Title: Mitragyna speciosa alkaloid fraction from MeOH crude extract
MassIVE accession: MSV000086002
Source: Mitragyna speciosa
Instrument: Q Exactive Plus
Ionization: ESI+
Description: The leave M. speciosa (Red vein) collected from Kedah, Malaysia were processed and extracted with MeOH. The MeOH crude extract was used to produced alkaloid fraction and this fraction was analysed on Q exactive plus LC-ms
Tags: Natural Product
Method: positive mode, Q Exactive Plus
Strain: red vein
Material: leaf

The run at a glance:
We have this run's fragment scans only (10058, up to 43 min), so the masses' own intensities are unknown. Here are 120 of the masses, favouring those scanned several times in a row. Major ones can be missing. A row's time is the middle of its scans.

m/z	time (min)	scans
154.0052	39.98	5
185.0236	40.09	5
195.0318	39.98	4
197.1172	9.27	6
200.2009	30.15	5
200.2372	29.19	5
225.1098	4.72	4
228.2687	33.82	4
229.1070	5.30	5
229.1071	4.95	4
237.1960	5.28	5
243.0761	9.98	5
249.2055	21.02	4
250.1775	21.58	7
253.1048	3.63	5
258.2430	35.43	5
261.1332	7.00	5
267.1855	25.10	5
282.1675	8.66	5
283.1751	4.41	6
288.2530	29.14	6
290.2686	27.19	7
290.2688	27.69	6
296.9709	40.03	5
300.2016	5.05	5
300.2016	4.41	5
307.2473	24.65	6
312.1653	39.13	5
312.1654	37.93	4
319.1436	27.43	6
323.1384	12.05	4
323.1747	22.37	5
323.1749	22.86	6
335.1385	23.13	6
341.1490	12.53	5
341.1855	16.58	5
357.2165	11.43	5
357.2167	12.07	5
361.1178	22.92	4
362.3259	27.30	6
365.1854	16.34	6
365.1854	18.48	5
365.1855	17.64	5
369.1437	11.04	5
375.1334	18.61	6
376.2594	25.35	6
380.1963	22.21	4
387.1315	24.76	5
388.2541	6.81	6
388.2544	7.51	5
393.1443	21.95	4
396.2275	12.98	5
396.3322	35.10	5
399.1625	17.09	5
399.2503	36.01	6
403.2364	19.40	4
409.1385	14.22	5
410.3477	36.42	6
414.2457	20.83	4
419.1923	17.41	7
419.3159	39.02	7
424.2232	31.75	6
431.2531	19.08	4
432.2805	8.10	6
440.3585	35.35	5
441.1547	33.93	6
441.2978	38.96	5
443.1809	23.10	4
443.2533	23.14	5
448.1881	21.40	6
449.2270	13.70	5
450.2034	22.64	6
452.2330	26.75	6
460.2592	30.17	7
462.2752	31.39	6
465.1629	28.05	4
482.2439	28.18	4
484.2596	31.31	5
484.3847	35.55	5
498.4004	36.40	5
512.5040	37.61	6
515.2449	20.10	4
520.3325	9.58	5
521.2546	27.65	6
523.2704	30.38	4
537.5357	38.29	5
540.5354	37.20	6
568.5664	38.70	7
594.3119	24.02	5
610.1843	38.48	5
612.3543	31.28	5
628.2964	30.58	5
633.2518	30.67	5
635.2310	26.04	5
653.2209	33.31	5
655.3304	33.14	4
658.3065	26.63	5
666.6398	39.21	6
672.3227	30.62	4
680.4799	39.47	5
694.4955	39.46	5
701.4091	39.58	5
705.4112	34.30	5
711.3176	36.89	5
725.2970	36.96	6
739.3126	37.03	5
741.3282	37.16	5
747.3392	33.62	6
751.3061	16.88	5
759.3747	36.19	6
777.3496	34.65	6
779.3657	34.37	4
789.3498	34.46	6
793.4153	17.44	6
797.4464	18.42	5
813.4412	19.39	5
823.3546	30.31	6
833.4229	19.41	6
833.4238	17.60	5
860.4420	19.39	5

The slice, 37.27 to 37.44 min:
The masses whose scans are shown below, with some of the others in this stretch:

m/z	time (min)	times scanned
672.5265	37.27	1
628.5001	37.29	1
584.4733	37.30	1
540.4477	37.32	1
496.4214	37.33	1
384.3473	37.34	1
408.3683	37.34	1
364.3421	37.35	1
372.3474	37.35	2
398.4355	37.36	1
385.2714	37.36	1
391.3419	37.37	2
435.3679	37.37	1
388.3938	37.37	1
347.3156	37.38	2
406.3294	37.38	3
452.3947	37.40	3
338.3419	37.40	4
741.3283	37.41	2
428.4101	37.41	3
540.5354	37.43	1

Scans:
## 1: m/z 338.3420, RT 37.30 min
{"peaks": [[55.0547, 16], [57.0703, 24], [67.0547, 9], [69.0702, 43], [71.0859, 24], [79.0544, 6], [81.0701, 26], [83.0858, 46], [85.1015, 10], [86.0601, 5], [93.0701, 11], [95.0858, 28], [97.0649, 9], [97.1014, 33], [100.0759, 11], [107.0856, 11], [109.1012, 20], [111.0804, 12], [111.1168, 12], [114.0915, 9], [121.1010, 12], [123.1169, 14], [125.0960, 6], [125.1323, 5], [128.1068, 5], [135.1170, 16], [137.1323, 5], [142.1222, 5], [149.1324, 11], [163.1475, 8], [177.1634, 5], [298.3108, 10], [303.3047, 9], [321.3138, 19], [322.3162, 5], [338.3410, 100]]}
Ion formula C22H44NO+; adduct and structure open. (p = 1.00).
Fragment ions:
- m/z 338.3410 precursor
- m/z 321.3138 C22H41O+ (NH3 lost)
- m/z 303.3047 C22H39+ (H2O + NH3 lost)
- m/z 298.3108 C19H40NO+ (C3H4 lost)
- m/z 177.1634 C13H21+
- m/z 163.1475 C12H19+
- m/z 149.1324 C11H17+
- m/z 142.1222 C8H16NO+
- m/z 137.1323 C10H17+
- m/z 135.1170 C10H15+
- m/z 128.1068 C7H14NO+
- m/z 125.1323 C9H17+
- m/z 125.0960 C8H13O+
- m/z 123.1169 C9H15+
- m/z 121.1010 C9H13+
- m/z 114.0915 C6H12NO+
- m/z 111.1168 C8H15+
- m/z 111.0804 C7H11O+
- m/z 109.1012 C8H13+
- m/z 107.0856 C8H11+
- m/z 100.0759 C5H10NO+
- m/z 97.1014 C7H13+
- m/z 97.0649 C6H9O+
- m/z 95.0858 C7H11+
- m/z 93.0701 C7H9+
- m/z 86.0601 C4H8NO+
- m/z 85.1015 C6H13+
- m/z 83.0858 C6H11+
- m/z 81.0701 C6H9+
- m/z 79.0544 C6H7+
- m/z 71.0859 C5H11+
- m/z 69.0702 C5H9+
- m/z 67.0547 C5H7+
- m/z 57.0703 C4H9+
- m/z 55.0547 C4H7+

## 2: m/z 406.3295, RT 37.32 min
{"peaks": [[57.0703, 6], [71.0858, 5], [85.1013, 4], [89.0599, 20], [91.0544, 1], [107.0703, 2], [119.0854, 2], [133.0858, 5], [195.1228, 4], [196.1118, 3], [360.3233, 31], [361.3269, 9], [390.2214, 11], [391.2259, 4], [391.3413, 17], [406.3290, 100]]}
Ion C23H45NNaO3+, likely [M+Na]+ of C23H45NO3; structure open. This ion alone may not settle the call. (p = 0.92).
Fragment ions:
- m/z 406.3290 precursor
- m/z 360.3233 C22H43NNaO+ (CH2O2 lost)
- m/z 119.0854 C9H11+
- m/z 107.0703 C4H11O3+
- m/z 91.0544 C7H7+
- m/z 85.1013 C6H13+
- m/z 71.0858 C5H11+
- m/z 57.0703 C4H9+

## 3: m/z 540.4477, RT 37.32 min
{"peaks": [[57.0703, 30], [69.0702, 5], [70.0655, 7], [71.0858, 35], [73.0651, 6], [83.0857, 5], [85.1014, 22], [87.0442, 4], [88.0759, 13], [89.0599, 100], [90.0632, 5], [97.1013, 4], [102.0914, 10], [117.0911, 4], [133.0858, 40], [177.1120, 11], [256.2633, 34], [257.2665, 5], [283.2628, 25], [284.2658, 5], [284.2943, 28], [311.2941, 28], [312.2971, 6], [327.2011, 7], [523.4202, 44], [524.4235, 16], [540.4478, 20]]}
Neutral losses: NH3 to 523.4202. Low-mass fragments fit 89.0599 C4H9O2+, 88.0759 C4H10NO+, 85.1014 C6H13+, 83.0857 C6H11+, 73.0651 C4H9O+, 71.0858 C5H11+, 70.0655 C4H8N+, 57.0703 C4H9+. Commonly read as 89.0599 (polyethylene glycol unit), though other structures fit. Formula: undetermined. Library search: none.

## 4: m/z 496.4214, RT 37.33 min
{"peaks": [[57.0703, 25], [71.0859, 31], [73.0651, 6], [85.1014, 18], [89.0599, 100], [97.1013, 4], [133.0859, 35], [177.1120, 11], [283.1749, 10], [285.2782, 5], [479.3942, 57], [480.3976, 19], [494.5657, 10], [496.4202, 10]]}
Tentatively 3,6,9,12,15,18-Hexaoxadotriacontan-1-ol, CCCCCCCCCCCCCCOCCOCCOCCOCCOCCOCCO or a related isomer (C26H54O7, [M+NH4]+). (p = 0.52). Likely class: Organooxygen compounds.
Structure candidates for C26H54O7 [M+NH4]+, most likely first:
- 3,6,9,12,15,18-Hexaoxadotriacontan-1-ol, CCCCCCCCCCCCCCOCCOCCOCCOCCOCCOCCO, p=34%
- other, p=66%
Fragment ions:
- m/z 496.4202 precursor
- m/z 479.3942 C26H55O7+ (NH3 lost)
- m/z 283.1749 C12H27O7+
- m/z 97.1013 C7H13+
- m/z 85.1014 C6H13+
- m/z 73.0651 C4H9O+
- m/z 71.0859 C5H11+
- m/z 57.0703 C4H9+

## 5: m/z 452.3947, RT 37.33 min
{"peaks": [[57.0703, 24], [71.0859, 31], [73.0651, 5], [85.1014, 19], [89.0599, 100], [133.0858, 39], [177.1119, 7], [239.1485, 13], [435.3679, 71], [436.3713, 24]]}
Ion C24H54NO6+, likely [M+NH4]+ of C24H50O6; structure open. (p = 0.98). Likely class: Organooxygen compounds.
Structure candidates for C24H50O6 [M+NH4]+, most likely first:
- CCCCCCCCCCCCCCOCCOCCOCCOCCOCCO, p=50%
- other, p=50%
Fragment ions:
- m/z 435.3679 C24H51O6+ (NH3 lost)
- m/z 239.1485 C10H23O6+
- m/z 85.1014 C6H13+
- m/z 73.0651 C4H9O+
- m/z 71.0859 C5H11+
- m/z 57.0703 C4H9+

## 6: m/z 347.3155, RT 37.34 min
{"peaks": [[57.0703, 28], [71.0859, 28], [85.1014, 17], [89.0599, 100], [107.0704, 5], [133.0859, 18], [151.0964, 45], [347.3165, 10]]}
Ion C20H43O4+, likely [M+H]+ of C20H42O4; structure open. (p = 0.98). Likely class: Organooxygen compounds.
Structure candidates for C20H42O4 [M+H]+, most likely first:
- 2-[2-(2-tetradecoxyethoxy)ethoxy]ethanol, CCCCCCCCCCCCCCOCCOCCOCCO, p=55%
- other, p=45%
Fragment ions:
- m/z 347.3165 precursor
- m/z 151.0964 C6H15O4+
- m/z 107.0704 C4H11O3+
- m/z 85.1014 C6H13+
- m/z 71.0859 C5H11+
- m/z 57.0703 C4H9+

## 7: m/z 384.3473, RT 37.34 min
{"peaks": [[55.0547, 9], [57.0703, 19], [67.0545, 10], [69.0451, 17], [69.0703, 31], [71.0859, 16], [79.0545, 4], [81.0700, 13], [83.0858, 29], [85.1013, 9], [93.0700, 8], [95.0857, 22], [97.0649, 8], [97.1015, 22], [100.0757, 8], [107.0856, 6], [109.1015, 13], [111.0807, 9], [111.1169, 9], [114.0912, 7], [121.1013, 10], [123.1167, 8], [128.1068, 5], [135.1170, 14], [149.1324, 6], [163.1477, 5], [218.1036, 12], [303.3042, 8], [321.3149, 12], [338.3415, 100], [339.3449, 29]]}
Comes out with scan 2, and the two masses fit one molecule, C23H45NO3, as [M+Na]+ there and [M+H]+ here. The ion is then C23H46NO3+.
Fragment ions:
- m/z 338.3415 C22H44NO+ (CH2O2 lost)
- m/z 321.3149 C22H41O+ (CH5NO2 lost)
- m/z 303.3042 C22H39+
- m/z 163.1477 C12H19+
- m/z 149.1324 C11H17+
- m/z 135.1170 C10H15+
- m/z 128.1068 C7H14NO+
- m/z 123.1167 C9H15+
- m/z 121.1013 C9H13+
- m/z 114.0912 C6H12NO+
- m/z 111.1169 C8H15+
- m/z 111.0807 C7H11O+
- m/z 109.1015 C8H13+
- m/z 107.0856 C8H11+
- m/z 100.0757 C5H10NO+
- m/z 97.1015 C7H13+
- m/z 97.0649 C6H9O+
- m/z 95.0857 C7H11+
- m/z 93.0700 C7H9+
- m/z 85.1013 C6H13+
- m/z 83.0858 C6H11+
- m/z 81.0700 C6H9+
- m/z 79.0545 C6H7+
- m/z 71.0859 C5H11+
- m/z 69.0703 C5H9+
- m/z 67.0545 C5H7+
- m/z 57.0703 C4H9+
- m/z 55.0547 C4H7+

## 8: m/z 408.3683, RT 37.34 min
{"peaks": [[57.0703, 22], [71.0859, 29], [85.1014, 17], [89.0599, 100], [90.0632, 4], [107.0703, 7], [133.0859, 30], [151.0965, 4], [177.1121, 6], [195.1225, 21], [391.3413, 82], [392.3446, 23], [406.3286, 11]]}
Tentatively 2-[2-[2-(2-tetradecoxyethoxy)ethoxy]ethoxy]ethanol, CCCCCCCCCCCCCCOCCOCCOCCOCCO or a related isomer (C22H46O5, [M+NH4]+). (p = 0.52). Likely class: Organooxygen compounds.
Structure candidates for C22H46O5 [M+NH4]+, most likely first:
- 2-[2-[2-(2-tetradecoxyethoxy)ethoxy]ethoxy]ethanol, CCCCCCCCCCCCCCOCCOCCOCCOCCO, p=40%
- other, p=60%
Fragment ions:
- m/z 391.3413 C22H47O5+ (NH3 lost)
- m/z 195.1225 C8H19O5+
- m/z 151.0965 C6H15O4+
- m/z 107.0703 C4H11O3+
- m/z 85.1014 C6H13+
- m/z 71.0859 C5H11+
- m/z 57.0703 C4H9+

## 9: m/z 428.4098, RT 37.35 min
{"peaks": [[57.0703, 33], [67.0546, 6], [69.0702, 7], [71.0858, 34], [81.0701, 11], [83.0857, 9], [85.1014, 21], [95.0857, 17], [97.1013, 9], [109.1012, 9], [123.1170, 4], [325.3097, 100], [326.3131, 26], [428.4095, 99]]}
Ion formula C26H54NO3+; adduct and structure open. (p = 0.94).
Fragment ions:
- m/z 428.4095 precursor
- m/z 325.3097 C21H41O2+
- m/z 123.1170 C9H15+
- m/z 109.1012 C8H13+
- m/z 97.1013 C7H13+
- m/z 95.0857 C7H11+
- m/z 85.1014 C6H13+
- m/z 83.0857 C6H11+
- m/z 81.0701 C6H9+
- m/z 71.0858 C5H11+
- m/z 69.0702 C5H9+
- m/z 67.0546 C5H7+
- m/z 57.0703 C4H9+

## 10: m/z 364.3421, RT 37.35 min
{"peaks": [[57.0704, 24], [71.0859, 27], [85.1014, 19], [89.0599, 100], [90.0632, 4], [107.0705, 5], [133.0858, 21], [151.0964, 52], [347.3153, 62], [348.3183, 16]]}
Elutes with scan 6, and together they fit one molecule, C20H42O4, as [M+H]+ there and [M+NH4]+ here. Tentatively 2-[2-(2-tetradecoxyethoxy)ethoxy]ethanol, CCCCCCCCCCCCCCOCCOCCOCCO or a related isomer (C20H42O4, [M+NH4]+). (p = 0.59). Likely class: Organooxygen compounds.
Fragment ions:
- m/z 347.3153 C20H43O4+ (NH3 lost)
- m/z 151.0964 C6H15O4+
- m/z 107.0705 C4H11O3+
- m/z 85.1014 C6H13+
- m/z 71.0859 C5H11+
- m/z 57.0704 C4H9+

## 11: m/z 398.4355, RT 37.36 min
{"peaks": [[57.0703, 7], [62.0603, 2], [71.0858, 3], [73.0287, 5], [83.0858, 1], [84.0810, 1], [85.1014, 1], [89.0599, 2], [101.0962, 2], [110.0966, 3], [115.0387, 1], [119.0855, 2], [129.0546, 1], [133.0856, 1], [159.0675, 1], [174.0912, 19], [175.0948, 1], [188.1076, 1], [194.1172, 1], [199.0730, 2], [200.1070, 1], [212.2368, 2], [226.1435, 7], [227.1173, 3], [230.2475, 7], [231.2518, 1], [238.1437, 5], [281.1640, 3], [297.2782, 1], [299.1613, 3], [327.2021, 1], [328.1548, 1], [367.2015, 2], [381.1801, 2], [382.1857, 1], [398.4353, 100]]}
Ion formula C26H56NO+; adduct and structure open.

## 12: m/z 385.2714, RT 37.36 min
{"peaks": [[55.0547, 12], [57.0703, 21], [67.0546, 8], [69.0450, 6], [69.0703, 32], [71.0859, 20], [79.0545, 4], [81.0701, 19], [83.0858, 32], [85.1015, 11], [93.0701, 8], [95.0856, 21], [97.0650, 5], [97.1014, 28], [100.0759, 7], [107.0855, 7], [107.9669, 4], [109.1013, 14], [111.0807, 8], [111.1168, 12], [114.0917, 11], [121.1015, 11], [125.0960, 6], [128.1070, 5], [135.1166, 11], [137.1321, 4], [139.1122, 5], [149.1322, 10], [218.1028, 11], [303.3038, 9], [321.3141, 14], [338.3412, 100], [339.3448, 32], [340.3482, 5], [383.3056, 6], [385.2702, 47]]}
Comes out with scan 10, and the two masses fit one molecule, C20H42O4, as [M+NH4]+ there and [M+K]+ here. So this ion is probably C20H42KO4+.
Fragment ions:
- m/z 385.2702 precursor
- m/z 149.1322 C11H17+
- m/z 139.1122 C9H15O+
- m/z 137.1321 C10H17+
- m/z 135.1166 C10H15+
- m/z 125.0960 C8H13O+
- m/z 121.1015 C9H13+
- m/z 111.1168 C8H15+
- m/z 111.0807 C7H11O+
- m/z 109.1013 C8H13+
- m/z 107.0855 C8H11+
- m/z 97.1014 C7H13+
- m/z 97.0650 C6H9O+
- m/z 95.0856 C7H11+
- m/z 93.0701 C7H9+
- m/z 85.1015 C6H13+
- m/z 83.0858 C6H11+
- m/z 81.0701 C6H9+
- m/z 79.0545 C6H7+
- m/z 71.0859 C5H11+
- m/z 69.0703 C5H9+
- m/z 67.0546 C5H7+
- m/z 57.0703 C4H9+
- m/z 55.0547 C4H7+

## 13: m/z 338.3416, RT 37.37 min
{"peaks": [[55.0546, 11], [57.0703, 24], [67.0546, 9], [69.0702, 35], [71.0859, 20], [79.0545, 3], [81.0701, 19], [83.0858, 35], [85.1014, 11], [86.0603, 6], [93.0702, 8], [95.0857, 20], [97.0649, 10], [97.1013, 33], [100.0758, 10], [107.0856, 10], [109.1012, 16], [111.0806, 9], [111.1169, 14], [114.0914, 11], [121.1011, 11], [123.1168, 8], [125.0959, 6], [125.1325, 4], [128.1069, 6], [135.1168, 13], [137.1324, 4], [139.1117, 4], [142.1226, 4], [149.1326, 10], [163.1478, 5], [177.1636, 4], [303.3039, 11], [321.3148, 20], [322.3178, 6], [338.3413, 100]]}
C22H43NO, seen as [M+H]+: FA 22:1 amide.
Fragment ions:
- m/z 338.3413 precursor
- m/z 321.3148 C22H41O+ (NH3 lost)
- m/z 303.3039 C22H39+ (H2O + NH3 lost)
- m/z 177.1636 C13H21+
- m/z 163.1478 C12H19+
- m/z 149.1326 C11H17+
- m/z 142.1226 C8H16NO+
- m/z 139.1117 C9H15O+
- m/z 137.1324 C10H17+
- m/z 135.1168 C10H15+
- m/z 128.1069 C7H14NO+
- m/z 125.1325 C9H17+
- m/z 125.0959 C8H13O+
- m/z 123.1168 C9H15+
- m/z 121.1011 C9H13+
- m/z 114.0914 C6H12NO+
- m/z 111.1169 C8H15+
- m/z 111.0806 C7H11O+
- m/z 109.1012 C8H13+
- m/z 107.0856 C8H11+
- m/z 100.0758 C5H10NO+
- m/z 97.1013 C7H13+
- m/z 97.0649 C6H9O+
- m/z 95.0857 C7H11+
- m/z 93.0702 C7H9+
- m/z 86.0603 C4H8NO+
- m/z 85.1014 C6H13+
- m/z 83.0858 C6H11+
- m/z 81.0701 C6H9+
- m/z 79.0545 C6H7+
- m/z 71.0859 C5H11+
- m/z 69.0702 C5H9+
- m/z 67.0546 C5H7+
- m/z 57.0703 C4H9+
- m/z 55.0546 C4H7+

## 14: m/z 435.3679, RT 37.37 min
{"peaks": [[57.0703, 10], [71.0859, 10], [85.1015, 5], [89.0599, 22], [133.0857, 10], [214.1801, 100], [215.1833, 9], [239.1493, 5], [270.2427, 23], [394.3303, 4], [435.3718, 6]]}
Elutes with scan 5, and the two masses fit one molecule, C24H50O6, as [M+NH4]+ there and [M+H]+ here. The ion is then C24H51O6+.

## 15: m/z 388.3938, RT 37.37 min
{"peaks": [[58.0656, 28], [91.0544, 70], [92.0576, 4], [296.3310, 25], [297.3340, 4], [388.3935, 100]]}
N-Benzyldimethylstearyl ammonium, CCCCCCCCCCCCCCCCCC[N+](C)(C)Cc1ccccc1 or a close isomer (C27H50N, [M]+). (p = 0.95). Likely class: Benzene and substituted derivatives.
Fragment ions:
- m/z 388.3935 precursor
- m/z 296.3310 C20H42N+ (C7H8 lost)
- m/z 91.0544 C7H7+
- m/z 58.0656 C3H8N+

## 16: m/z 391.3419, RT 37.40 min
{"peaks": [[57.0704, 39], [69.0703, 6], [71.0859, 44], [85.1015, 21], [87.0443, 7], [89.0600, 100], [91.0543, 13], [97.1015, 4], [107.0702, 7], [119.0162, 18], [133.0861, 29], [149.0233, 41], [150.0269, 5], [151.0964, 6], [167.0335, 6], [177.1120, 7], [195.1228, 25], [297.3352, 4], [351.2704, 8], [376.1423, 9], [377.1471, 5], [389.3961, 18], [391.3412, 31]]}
Elutes with scan 8, and together they fit one molecule, C22H46O5, as [M+NH4]+ there and [M+H]+ here. The ion is then C22H47O5+.
Fragment ions:
- m/z 391.3412 precursor
- m/z 195.1228 C8H19O5+
- m/z 151.0964 C6H15O4+
- m/z 107.0702 C4H11O3+
- m/z 97.1015 C7H13+
- m/z 91.0543 C7H7+
- m/z 87.0443 C4H7O2+
- m/z 85.1015 C6H13+
- m/z 71.0859 C5H11+
- m/z 69.0703 C5H9+
- m/z 57.0704 C4H9+

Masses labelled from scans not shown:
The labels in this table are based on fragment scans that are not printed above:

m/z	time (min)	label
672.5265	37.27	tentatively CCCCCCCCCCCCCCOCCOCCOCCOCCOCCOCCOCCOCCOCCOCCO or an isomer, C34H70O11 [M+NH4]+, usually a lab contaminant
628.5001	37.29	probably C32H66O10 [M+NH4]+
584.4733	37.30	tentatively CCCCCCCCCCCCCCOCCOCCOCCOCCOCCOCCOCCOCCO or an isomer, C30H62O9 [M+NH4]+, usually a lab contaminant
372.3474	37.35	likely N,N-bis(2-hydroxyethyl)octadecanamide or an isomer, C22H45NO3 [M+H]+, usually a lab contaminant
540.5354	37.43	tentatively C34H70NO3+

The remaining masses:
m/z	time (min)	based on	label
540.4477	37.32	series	probably an ethoxylated polymer, in a series 44.026 Da apart in neutral mass
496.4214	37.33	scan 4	tentatively 3,6,9,12,15,18-Hexaoxadotriacontan-1-ol or an isomer, C26H54O7 [M+NH4]+, usually a lab contaminant
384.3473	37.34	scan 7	probably C23H45NO3 [M+H]+
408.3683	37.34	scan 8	tentatively 2-[2-[2-(2-tetradecoxyethoxy)ethoxy]ethoxy]ethanol or an isomer, C22H46O5 [M+NH4]+, usually a lab contaminant
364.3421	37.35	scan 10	tentatively 2-[2-(2-tetradecoxyethoxy)ethoxy]ethanol or an isomer, C20H42O4 [M+NH4]+, usually a lab contaminant
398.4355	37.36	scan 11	probably C26H56NO+
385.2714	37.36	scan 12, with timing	probably [M+K]+ of the molecule that gives 364.3421 (tentatively 2-[2-(2-tetradecoxyethoxy)ethoxy]ethanol or an isomer), usually a lab contaminant
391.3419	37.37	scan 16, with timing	probably [M+H]+ of the molecule that gives 408.3683 (C22H46O5), usually a lab contaminant
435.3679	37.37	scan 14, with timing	probably [M+H]+ of the molecule that gives 452.3947 (C24H50O6), in a PEG-type series, so probably a contaminant
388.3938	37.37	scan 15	N-Benzyldimethylstearyl ammonium or an isomer, C27H50N [M]+, usually a lab contaminant
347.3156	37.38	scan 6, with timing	probably [M+H]+ of the molecule that gives 364.3421 (tentatively 2-[2-(2-tetradecoxyethoxy)ethoxy]ethanol or an isomer), usually a lab contaminant
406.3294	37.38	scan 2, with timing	probably [M+Na]+ of the molecule that gives 384.3473 (C23H45NO3)
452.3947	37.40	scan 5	probably C24H50O6 [M+NH4]+, in a PEG-type series, so probably a contaminant
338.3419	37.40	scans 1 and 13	putatively FA 22:1 amide, C22H43NO [M+H]+, usually a lab contaminant
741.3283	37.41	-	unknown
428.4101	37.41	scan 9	C26H54NO3+

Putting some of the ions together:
- At 37.34 min, 2 masses probably come from one molecule, C23H45NO3: 384.3473 [M+H]+ and 406.3294 [M+Na]+.
- At 37.34 min, 2 masses probably come from one molecule, tentatively 2-[2-[2-(2-tetradecoxyethoxy)ethoxy]ethoxy]ethanol or an isomer (C22H46O5), usually a lab contaminant: 408.3683 [M+NH4]+ and 391.3419 [M+H]+.
- At 37.35 min, 3 masses probably come from one molecule, tentatively 2-[2-(2-tetradecoxyethoxy)ethoxy]ethanol or an isomer (C20H42O4), usually a lab contaminant: 364.3421 [M+NH4]+, 347.3156 [M+H]+ and 385.2714 [M+K]+.
- At 37.40 min, 2 masses probably come from one molecule, C24H50O6, in a PEG-type series, so probably a contaminant: 452.3947 [M+NH4]+ and 435.3679 [M+H]+.